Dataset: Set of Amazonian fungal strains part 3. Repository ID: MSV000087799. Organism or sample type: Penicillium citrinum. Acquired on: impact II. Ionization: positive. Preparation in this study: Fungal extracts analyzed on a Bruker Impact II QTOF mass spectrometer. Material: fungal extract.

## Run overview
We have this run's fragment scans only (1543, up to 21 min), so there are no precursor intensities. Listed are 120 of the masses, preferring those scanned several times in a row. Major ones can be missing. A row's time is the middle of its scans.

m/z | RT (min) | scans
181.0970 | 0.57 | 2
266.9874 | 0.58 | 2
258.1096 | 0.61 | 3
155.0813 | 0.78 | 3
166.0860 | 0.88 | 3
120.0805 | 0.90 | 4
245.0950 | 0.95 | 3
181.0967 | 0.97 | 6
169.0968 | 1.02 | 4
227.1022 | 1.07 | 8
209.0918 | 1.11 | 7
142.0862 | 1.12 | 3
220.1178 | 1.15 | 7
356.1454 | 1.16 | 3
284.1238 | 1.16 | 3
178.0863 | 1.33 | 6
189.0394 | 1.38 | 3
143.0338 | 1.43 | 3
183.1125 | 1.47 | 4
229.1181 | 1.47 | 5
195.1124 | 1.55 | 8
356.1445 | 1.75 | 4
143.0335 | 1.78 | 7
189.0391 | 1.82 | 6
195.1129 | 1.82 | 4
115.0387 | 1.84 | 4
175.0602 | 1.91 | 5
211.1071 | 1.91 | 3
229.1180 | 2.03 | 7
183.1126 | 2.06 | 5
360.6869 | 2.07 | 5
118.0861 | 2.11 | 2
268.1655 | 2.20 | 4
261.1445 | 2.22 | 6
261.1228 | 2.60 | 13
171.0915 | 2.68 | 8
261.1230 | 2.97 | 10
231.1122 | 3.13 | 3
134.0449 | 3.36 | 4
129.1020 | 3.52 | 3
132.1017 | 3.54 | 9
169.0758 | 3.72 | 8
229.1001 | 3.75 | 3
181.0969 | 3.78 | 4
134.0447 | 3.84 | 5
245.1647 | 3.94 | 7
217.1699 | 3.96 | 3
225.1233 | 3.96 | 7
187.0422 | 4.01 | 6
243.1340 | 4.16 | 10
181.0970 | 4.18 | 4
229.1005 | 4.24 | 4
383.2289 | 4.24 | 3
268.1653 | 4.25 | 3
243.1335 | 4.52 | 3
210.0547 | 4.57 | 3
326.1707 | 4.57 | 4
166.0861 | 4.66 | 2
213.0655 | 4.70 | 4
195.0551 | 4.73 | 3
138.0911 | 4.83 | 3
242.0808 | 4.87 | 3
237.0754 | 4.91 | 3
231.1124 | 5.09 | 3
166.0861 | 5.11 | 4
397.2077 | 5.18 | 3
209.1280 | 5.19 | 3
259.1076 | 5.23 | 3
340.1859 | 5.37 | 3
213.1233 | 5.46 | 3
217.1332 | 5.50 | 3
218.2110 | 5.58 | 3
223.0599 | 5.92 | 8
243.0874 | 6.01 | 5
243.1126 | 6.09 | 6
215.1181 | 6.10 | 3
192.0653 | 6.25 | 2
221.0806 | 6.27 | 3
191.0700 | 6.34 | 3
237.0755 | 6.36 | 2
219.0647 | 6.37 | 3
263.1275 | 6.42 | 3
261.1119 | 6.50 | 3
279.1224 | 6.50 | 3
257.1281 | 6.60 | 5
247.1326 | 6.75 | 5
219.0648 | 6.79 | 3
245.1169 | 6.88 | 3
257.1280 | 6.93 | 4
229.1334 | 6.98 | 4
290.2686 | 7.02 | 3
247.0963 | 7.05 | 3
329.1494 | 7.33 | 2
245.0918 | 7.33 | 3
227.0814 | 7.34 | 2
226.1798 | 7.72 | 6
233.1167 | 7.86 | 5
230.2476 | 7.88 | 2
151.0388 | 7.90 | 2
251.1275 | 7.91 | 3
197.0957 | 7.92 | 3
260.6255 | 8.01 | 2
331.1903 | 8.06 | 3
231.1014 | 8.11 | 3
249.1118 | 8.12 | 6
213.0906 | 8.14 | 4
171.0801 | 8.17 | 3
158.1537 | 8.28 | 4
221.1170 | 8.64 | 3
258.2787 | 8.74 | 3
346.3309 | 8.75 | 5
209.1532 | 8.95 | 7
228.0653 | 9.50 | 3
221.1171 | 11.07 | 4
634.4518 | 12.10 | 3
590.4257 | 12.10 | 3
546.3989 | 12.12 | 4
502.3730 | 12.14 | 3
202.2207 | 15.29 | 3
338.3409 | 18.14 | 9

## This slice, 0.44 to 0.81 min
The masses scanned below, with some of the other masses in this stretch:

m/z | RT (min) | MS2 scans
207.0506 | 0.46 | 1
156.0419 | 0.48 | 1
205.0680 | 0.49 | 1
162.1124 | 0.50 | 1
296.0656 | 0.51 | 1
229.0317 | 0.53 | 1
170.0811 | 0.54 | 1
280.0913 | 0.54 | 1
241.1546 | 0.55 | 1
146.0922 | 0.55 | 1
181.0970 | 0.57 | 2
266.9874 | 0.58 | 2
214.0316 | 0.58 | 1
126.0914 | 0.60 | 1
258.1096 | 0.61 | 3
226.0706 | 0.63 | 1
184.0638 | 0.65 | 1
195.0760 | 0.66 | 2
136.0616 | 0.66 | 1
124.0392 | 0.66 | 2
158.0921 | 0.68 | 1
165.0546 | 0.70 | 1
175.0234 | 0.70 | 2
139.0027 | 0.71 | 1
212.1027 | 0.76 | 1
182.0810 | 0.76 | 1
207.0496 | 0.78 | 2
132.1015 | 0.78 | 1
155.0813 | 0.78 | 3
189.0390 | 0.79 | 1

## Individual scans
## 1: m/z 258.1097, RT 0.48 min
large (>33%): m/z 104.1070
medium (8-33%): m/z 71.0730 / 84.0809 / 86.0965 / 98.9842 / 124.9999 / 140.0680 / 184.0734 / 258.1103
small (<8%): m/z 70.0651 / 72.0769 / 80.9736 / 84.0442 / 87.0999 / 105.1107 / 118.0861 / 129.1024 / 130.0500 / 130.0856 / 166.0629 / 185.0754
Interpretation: Putatively Glycero-3-phosphocholine (C8H21NO6P, [M]+): C[N+](C)(C)CCOP(=O)(O)OCC(O)CO. Class: Lipids and lipid-like molecules / Glycerophospholipids.
Peak formulas, by exact mass: 258.1103 = precursor | 184.0734 = C5H15NO4P+ loss of C3H6O2 | 124.9999 = C2H6O4P+ loss of C6H15NO2 | 104.1070 = C5H14NO+ loss of C3H7O5P | 98.9842 = H4O4P+ loss of C8H17NO2 | 86.0965 = C5H12N+ loss of C3H9O6P

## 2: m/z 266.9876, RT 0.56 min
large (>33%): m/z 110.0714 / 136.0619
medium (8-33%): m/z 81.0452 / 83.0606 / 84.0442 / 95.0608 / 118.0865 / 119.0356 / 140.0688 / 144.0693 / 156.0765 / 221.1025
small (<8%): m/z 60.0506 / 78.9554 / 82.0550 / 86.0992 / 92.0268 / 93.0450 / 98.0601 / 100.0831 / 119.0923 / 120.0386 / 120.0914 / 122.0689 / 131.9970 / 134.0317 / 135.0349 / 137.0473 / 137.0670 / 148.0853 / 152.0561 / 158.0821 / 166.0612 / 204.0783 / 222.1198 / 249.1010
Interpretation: Unknown.

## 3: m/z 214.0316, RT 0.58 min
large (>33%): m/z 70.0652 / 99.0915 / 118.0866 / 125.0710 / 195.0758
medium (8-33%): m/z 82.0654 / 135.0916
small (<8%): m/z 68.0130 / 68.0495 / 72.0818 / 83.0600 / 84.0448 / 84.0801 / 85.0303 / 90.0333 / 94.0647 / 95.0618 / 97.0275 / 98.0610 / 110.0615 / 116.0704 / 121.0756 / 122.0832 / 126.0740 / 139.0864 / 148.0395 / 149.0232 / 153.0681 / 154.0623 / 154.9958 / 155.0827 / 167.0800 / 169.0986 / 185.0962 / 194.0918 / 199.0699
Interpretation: Low-mass fragments fit 84.0448 C4H6NO+.

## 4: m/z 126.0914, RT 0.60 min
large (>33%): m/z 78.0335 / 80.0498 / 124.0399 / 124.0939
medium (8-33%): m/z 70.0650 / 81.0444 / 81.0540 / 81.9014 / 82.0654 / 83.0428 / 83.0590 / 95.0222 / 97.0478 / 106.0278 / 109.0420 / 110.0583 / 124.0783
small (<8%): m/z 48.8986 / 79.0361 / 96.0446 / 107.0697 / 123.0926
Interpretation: C7H12NO+; most likely C7H11NO as [M+H]+. No structure assigned. Some main peaks are unassigned, so the spectrum may be mixed.

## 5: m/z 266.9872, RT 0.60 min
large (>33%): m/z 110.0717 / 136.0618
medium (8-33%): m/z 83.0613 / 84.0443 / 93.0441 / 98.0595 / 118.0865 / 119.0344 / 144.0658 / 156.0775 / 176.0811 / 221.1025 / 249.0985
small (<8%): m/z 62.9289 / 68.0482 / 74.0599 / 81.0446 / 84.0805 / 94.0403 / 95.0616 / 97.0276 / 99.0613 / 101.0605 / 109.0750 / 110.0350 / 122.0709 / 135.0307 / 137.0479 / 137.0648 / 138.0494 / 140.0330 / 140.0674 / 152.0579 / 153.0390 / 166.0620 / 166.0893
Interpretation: Not annotated.

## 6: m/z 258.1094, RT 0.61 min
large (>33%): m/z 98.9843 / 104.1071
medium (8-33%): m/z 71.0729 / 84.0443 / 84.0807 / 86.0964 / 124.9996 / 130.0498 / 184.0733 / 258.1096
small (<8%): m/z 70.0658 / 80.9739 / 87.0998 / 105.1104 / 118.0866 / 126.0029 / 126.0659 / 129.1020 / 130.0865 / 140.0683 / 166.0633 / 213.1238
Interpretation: [M]+ of C8H21NO6P. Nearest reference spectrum Glycero-3-phosphocholine, C[N+](C)(C)CCOP(=O)(O)OCC(O)CO; the fit is partial, so an isomer is as likely.
Peak formulas, by exact mass: 258.1096 = precursor | 184.0733 = C5H15NO4P+ loss of C3H6O2 | 124.9996 = C2H6O4P+ loss of C6H15NO2 | 104.1071 = C5H14NO+ loss of C3H7O5P | 98.9843 = H4O4P+ loss of C8H17NO2 | 86.0964 = C5H12N+ loss of C3H9O6P

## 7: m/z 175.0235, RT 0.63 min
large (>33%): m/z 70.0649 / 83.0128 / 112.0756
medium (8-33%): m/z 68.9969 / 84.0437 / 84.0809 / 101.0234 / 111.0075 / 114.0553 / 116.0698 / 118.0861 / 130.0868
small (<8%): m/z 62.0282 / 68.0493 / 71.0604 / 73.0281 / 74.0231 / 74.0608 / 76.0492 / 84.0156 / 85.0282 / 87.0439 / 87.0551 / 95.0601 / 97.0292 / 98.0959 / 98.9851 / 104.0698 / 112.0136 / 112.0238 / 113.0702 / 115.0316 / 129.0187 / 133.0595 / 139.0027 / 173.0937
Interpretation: Losses from the precursor: CH2O2 + H2O to 111.0075, C2H2O3 to 101.0234. Low-mass fragments fit 111.0075 C5H3O3+, 101.0234 C4H5O3+, 85.0282 C4H5O2+, 83.0128 C4H3O2+.

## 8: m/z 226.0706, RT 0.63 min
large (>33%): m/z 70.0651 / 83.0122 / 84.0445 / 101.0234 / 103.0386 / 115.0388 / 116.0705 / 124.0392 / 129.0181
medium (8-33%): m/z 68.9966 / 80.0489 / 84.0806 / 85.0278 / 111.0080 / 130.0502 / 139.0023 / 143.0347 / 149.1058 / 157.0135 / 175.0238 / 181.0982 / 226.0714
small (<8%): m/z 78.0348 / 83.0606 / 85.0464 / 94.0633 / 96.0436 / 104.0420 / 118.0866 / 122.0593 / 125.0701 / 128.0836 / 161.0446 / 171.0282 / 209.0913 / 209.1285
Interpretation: C10H12NO5+; most likely C10H11NO5 as [M+H]+. No structure assigned.
Peak formulas, by exact mass: 226.0714 = precursor | 171.0282 = C7H7O5+ loss of C3H5N | 161.0446 = C6H9O5+ loss of C4H3N | 157.0135 = C6H5O5+ loss of C4H7N | 143.0347 = C6H7O4+ loss of C4H5NO | 130.0502 = C5H8NO3+ loss of C5H4O2 | 129.0181 = C5H5O4+ loss of C5H7NO | 124.0392 = C6H6NO2+ loss of C4H6O3 | 115.0388 = C5H7O3+ loss of C5H5NO2 | 111.0080 = C5H3O3+ loss of C5H9NO2 | 103.0386 = C4H7O3+ loss of C6H5NO2 | 101.0234 = C4H5O3+ loss of C6H7NO2 | 96.0436 = C5H6NO+ loss of C5H6O4 | 85.0278 = C4H5O2+ loss of C6H7NO3 | 84.0445 = C4H6NO+ loss of C6H6O4 | 83.0122 = C4H3O2+ loss of C6H9NO3 | 80.0489 = C5H6N+ loss of C5H6O5 | 78.0348 = C5H4N+ loss of C5H8O5 | 70.0651 = C4H8N+ loss of C6H4O5 | 68.9966 = C3HO2+ loss of C7H11NO3

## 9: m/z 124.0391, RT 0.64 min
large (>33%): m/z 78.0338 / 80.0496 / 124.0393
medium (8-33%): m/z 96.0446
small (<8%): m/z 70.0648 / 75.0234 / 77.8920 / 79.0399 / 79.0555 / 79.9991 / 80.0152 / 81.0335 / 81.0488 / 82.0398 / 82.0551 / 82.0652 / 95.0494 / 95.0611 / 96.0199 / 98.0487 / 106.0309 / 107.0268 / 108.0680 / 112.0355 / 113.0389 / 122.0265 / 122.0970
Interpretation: Best ion formula, uncertain: C6H6NO2+. May be an in-source fragment.
Peak formulas, by exact mass: 124.0393 = precursor | 96.0446 = C5H6NO+ loss of CO | 80.0496 = C5H6N+ loss of CO2 | 78.0338 = C5H4N+ loss of CH2O2

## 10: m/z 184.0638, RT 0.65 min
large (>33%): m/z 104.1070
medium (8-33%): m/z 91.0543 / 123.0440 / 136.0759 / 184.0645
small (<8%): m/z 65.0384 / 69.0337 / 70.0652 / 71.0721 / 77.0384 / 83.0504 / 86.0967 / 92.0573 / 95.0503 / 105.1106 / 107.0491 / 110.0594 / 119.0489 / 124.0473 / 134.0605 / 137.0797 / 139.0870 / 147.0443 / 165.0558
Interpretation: C5H14NO4S+; most likely C5H13NO4S as [M+H]+. No structure assigned. Class: Organic sulfuric acids and derivatives.
Chance of each structure for C5H13NO4S [M+H]+: choline sulfate, C[N+](C)(C)CCOS(=O)(=O)[O-]: 0.43 | none of these: 0.57
Peak formulas, by exact mass: 184.0645 = precursor | 104.1070 = C5H14NO+ loss of SO3 | 86.0967 = C5H12N+ loss of H2O4S | 70.0652 = C4H8N+

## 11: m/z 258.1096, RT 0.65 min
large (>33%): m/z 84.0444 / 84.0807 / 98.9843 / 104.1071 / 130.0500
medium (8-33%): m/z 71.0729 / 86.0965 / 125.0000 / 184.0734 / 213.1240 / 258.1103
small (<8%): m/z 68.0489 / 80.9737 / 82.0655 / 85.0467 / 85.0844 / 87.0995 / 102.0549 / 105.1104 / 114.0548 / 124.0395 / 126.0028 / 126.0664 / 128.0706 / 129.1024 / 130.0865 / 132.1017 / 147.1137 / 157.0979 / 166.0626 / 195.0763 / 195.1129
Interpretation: C8H21NO6P, [M]+: Glycero-3-phosphocholine or an isomer (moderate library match). C[N+](C)(C)CCOP(=O)(O)OCC(O)CO.
Peak formulas, by exact mass: 258.1103 = precursor | 184.0734 = C5H15NO4P+ loss of C3H6O2 | 125.0000 = C2H6O4P+ loss of C6H15NO2 | 104.1071 = C5H14NO+ loss of C3H7O5P | 98.9843 = H4O4P+ loss of C8H17NO2 | 86.0965 = C5H12N+ loss of C3H9O6P

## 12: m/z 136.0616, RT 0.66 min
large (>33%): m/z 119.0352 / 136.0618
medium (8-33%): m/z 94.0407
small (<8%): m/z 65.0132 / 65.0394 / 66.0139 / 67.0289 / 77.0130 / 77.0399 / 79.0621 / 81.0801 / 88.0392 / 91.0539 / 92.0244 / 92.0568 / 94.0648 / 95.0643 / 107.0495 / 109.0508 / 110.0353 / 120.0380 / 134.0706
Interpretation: Formula C5H5N5, ion [M+H]+. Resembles Adenine (Nc1ncnc2[nH]cnc12) but not peak for peak; possibly an isomer.
Peak formulas, by exact mass: 136.0618 = precursor | 119.0352 = C5H3N4+ loss of NH3 | 109.0508 = C4H5N4+ loss of HCN | 94.0407 = C4H4N3+ loss of CH2N2 | 92.0244 = C4H2N3+ loss of CH4N2 | 67.0289 = C3H3N2+ loss of C2H3N3 | 65.0132 = C3HN2+ loss of C2H5N3

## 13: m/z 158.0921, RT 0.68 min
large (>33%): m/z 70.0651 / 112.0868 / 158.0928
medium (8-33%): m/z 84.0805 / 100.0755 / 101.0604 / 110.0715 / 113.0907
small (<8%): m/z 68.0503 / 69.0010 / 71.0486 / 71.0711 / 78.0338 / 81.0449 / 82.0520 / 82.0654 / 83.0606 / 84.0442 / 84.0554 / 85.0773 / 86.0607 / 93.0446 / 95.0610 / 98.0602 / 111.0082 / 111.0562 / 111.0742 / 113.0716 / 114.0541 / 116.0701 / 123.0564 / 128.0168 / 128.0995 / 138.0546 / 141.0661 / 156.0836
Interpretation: C6H12N3O2+; most likely C6H11N3O2 as [M+H]+. No structure assigned. Class: Carboxylic acids and derivatives.
Chance of each structure for C6H11N3O2 [M+H]+: 2-amino-5-(cyanoamino)pentanoic acid, N#CNCCCC(N)C(=O)O: 0.30 | NC1=NCCCC(C(=O)O)N1: 0.23 | 2-amino-2-(propyliminomethylimino)acetic acid, CCCN=CN=C(N)C(=O)O: 0.04 | none of these: 0.43
Peak formulas, by exact mass: 158.0928 = precursor | 141.0661 = C6H9N2O2+ loss of NH3 | 113.0716 = C5H9N2O+ loss of CH3NO | 112.0868 = C5H10N3+ loss of CH2O2 | 110.0715 = C5H8N3+ loss of CH4O2 | 101.0604 = C5H9O2+ loss of CH3N3 | 100.0755 = C5H10NO+ loss of CH2N2O | 98.0602 = C5H8NO+ loss of CH4N2O | 95.0610 = C5H7N2+ loss of CH5NO2 | 84.0805 = C5H10N+ loss of CH2N2O2 | 70.0651 = C4H8N+ loss of C2H4N2O2

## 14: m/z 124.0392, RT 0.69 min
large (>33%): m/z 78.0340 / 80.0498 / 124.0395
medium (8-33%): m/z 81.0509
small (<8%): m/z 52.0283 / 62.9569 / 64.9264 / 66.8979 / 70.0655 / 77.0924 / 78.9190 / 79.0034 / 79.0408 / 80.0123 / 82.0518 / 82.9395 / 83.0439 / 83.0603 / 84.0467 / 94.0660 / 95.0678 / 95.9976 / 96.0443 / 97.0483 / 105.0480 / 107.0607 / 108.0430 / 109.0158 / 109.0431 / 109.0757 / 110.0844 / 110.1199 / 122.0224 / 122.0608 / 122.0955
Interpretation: Best ion formula, uncertain: C6H6NO2+. May be an in-source fragment.
Peak formulas, by exact mass: 124.0395 = precursor | 96.0443 = C5H6NO+ loss of CO | 80.0498 = C5H6N+ loss of CO2 | 78.0340 = C5H4N+ loss of CH2O2

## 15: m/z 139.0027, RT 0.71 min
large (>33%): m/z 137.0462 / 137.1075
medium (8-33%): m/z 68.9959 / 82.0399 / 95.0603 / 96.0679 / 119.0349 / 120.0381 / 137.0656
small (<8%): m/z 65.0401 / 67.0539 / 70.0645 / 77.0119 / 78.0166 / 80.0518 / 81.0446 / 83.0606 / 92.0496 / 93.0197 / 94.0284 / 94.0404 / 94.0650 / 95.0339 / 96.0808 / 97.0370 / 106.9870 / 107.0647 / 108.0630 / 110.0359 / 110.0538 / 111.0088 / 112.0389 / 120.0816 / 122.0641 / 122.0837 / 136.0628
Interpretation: Best ion formula, uncertain: C6H3O4+. This scan alone may not settle the call. Some main peaks are unassigned, so the spectrum may be mixed.

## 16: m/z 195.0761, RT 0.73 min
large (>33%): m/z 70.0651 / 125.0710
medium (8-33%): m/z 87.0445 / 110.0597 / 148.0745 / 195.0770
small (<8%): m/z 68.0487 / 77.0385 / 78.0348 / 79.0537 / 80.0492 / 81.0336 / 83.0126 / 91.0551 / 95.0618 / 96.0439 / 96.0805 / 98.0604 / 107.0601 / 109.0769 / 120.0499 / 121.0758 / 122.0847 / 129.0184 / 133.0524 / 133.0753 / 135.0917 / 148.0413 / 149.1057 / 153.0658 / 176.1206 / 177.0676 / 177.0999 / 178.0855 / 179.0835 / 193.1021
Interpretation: The ion is C9H11N2O3+.
Peak formulas, by exact mass: 195.0770 = precursor | 153.0658 = C7H9N2O2+ loss of C2H2O | 125.0710 = C6H9N2O+ loss of C3H2O2 | 121.0758 = C7H9N2+ loss of C2H2O3 | 110.0597 = C6H8NO+ loss of C3H3NO2 | 109.0769 = C6H9N2+ loss of C3H2O3 | 96.0439 = C5H6NO+ loss of C4H5NO2 | 87.0445 = C4H7O2+ loss of C5H4N2O | 80.0492 = C5H6N+ loss of C4H5NO3 | 77.0385 = C6H5+ loss of C3H6N2O3 | 70.0651 = C4H8N+ loss of C5H3NO3 | 68.0487 = C4H6N+ loss of C5H5NO3

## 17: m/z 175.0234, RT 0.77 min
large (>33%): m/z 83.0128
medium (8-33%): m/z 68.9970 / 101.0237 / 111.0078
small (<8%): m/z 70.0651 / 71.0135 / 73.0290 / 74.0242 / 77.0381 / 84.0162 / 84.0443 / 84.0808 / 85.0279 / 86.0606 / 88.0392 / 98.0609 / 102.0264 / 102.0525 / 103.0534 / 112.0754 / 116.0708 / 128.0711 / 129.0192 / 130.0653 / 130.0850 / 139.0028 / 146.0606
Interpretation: C6H7O6+; most likely C6H6O6 as [M+H]+. No structure assigned.
Chance of each structure for C6H6O6 [M+H]+: Aconitic acid, O=C(O)C=C(CC(=O)O)C(=O)O: 0.23 | 4,5,6-trihydroxycyclohexane-1,2,3-trione, O=C1C(=O)C(O)C(O)C(O)C1=O: 0.15 | 5-oxooxolane-2,3-dicarboxylic acid, O=C1CC(C(=O)O)C(C(=O)O)O1: 0.07 | none of these: 0.55
Peak formulas, by exact mass: 111.0078 = C5H3O3+ loss of CH2O2 + H2O | 101.0237 = C4H5O3+ loss of C2H2O3 | 83.0128 = C4H3O2+ loss of C2H4O4 | 68.9970 = C3HO2+ loss of C3H6O4

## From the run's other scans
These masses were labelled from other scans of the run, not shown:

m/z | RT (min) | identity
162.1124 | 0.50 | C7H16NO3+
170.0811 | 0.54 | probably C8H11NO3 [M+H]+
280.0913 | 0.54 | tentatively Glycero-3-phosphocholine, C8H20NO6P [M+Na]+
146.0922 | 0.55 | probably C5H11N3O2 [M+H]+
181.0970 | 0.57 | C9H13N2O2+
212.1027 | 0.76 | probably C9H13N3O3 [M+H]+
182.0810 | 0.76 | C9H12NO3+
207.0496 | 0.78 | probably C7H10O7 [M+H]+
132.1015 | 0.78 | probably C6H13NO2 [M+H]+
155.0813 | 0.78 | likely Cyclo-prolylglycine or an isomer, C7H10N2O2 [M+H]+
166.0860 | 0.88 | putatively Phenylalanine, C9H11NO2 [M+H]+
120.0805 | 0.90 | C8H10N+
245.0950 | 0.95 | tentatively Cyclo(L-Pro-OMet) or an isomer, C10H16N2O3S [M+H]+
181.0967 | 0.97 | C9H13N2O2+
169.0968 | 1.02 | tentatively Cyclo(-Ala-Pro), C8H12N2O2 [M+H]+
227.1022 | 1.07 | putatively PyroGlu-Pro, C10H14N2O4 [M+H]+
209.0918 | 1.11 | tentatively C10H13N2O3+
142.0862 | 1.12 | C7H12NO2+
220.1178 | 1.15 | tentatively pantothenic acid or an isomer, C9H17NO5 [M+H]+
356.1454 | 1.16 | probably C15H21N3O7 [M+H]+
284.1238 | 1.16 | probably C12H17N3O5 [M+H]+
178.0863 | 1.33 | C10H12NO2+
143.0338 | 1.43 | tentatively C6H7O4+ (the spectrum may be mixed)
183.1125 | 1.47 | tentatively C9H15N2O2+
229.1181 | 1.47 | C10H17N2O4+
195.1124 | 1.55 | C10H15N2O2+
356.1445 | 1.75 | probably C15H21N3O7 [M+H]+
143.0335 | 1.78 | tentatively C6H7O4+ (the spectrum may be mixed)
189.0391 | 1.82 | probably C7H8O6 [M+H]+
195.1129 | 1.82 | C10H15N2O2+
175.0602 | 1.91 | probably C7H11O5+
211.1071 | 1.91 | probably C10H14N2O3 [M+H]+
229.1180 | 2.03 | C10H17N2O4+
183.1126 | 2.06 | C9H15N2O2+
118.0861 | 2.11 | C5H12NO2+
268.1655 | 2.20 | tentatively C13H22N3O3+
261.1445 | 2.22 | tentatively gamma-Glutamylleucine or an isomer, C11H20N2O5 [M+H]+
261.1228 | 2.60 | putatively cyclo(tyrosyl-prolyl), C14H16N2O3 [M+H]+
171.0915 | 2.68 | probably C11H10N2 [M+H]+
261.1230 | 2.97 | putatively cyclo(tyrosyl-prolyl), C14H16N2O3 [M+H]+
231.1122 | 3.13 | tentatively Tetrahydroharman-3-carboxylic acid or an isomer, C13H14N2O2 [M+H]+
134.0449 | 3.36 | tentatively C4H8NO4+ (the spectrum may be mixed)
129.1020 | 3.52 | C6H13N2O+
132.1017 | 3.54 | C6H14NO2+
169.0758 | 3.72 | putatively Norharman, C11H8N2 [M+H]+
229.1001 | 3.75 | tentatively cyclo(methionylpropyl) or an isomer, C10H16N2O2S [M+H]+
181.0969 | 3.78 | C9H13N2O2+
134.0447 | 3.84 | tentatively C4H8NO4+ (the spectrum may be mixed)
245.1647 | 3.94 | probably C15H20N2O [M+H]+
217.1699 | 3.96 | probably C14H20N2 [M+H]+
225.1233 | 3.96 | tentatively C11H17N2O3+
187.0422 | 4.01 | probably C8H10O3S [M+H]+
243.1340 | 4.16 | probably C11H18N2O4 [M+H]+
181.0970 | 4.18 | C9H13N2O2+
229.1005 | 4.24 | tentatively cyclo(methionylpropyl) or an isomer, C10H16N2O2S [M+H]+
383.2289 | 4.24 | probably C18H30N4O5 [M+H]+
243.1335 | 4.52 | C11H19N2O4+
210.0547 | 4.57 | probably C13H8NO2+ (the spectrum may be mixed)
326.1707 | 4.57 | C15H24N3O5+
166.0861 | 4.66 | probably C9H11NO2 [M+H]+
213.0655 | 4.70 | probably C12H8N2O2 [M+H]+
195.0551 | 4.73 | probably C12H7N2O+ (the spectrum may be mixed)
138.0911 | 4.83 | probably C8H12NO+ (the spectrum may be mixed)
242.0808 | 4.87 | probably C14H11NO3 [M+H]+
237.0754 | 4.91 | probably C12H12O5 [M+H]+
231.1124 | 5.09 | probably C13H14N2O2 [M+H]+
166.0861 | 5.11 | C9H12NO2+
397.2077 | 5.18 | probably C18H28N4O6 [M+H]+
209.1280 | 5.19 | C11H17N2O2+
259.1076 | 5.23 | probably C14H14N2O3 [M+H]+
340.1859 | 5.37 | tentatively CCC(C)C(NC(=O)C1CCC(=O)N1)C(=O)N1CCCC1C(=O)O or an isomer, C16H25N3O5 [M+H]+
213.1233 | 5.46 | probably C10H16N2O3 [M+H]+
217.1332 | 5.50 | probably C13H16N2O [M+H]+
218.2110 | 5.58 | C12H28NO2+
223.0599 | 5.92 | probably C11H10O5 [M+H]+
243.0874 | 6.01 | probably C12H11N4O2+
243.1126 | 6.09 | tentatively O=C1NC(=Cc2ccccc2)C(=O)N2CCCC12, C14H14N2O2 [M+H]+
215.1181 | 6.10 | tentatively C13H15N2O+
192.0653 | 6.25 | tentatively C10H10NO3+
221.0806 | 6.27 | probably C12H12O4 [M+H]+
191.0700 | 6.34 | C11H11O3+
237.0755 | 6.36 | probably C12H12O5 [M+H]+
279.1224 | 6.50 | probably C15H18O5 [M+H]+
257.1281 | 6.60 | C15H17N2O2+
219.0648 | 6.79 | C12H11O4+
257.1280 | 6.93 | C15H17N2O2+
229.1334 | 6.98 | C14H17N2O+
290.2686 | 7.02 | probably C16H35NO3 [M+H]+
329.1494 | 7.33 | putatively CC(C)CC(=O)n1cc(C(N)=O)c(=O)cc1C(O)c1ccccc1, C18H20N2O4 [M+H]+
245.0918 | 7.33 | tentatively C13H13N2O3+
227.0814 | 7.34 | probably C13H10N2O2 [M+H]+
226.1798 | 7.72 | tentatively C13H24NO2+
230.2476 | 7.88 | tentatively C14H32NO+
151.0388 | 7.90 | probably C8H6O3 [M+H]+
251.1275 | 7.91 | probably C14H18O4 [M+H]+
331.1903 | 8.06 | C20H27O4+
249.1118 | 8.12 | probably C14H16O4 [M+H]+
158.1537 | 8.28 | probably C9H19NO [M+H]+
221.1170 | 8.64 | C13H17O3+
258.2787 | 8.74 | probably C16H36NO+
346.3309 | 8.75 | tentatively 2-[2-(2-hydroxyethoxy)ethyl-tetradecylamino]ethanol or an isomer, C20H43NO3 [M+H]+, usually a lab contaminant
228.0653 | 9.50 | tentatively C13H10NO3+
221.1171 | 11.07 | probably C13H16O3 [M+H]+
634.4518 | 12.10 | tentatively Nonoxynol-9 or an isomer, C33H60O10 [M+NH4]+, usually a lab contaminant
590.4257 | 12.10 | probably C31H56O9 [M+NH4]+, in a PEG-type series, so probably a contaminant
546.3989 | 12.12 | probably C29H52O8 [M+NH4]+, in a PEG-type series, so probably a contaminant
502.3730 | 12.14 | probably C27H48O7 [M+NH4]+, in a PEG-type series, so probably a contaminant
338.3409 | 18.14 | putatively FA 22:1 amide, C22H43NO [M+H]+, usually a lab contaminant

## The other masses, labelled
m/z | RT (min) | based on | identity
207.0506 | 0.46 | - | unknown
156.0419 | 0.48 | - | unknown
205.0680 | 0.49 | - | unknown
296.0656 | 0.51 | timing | probably [M+K]+ of the molecule that gives 280.0913 (tentatively Glycero-3-phosphocholine)
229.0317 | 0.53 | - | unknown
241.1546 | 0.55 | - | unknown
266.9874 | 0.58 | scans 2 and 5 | unknown
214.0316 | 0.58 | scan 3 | unknown
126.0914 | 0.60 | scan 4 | probably C7H11NO [M+H]+ (the spectrum may be mixed)
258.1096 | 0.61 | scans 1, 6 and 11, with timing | putatively Glycero-3-phosphocholine, C8H21NO6P [M]+, though it may just be [M+H]+ of the molecule that gives 280.0913 (tentatively Glycero-3-phosphocholine)
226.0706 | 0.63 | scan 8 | probably C10H11NO5 [M+H]+
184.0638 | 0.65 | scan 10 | probably C5H13NO4S [M+H]+
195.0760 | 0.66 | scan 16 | C9H11N2O3+
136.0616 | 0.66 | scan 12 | tentatively Adenine or an isomer, C5H5N5 [M+H]+
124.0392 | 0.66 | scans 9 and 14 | tentatively C6H6NO2+
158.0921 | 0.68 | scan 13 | probably C6H11N3O2 [M+H]+
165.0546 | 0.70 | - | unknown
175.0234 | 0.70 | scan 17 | probably C6H6O6 [M+H]+
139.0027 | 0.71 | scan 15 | tentatively C6H3O4+ (the spectrum may be mixed)
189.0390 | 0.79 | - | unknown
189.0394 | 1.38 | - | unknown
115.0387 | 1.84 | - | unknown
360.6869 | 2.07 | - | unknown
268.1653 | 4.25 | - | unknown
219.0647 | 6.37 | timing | probably [M+H-H2O]+ of the molecule that gives 237.0755 (C12H12O5)
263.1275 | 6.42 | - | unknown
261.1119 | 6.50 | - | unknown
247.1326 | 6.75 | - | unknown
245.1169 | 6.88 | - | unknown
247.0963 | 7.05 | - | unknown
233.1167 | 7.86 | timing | probably [M+H-H2O]+ of the molecule that gives 251.1275 (C14H18O4)
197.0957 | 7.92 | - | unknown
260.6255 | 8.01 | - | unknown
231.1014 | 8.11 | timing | probably [M+H-H2O]+ of the molecule that gives 249.1118 (C14H16O4)
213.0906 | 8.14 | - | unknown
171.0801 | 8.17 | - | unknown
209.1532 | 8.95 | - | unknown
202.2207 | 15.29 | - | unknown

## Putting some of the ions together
- At 0.54 min, 2 masses probably come from one molecule, tentatively Glycero-3-phosphocholine (C8H20NO6P): 280.0913 [M+Na]+ and 296.0656 [M+K]+.
- At 6.36 min, 2 masses probably come from one molecule, C12H12O5: 237.0755 [M+H]+ and 219.0647 [M+H-H2O]+.
- At 7.91 min, 2 masses probably come from one molecule, C14H18O4: 251.1275 [M+H]+ and 233.1167 [M+H-H2O]+.
- At 8.12 min, 2 masses probably come from one molecule, C14H16O4: 249.1118 [M+H]+ and 231.1014 [M+H-H2O]+.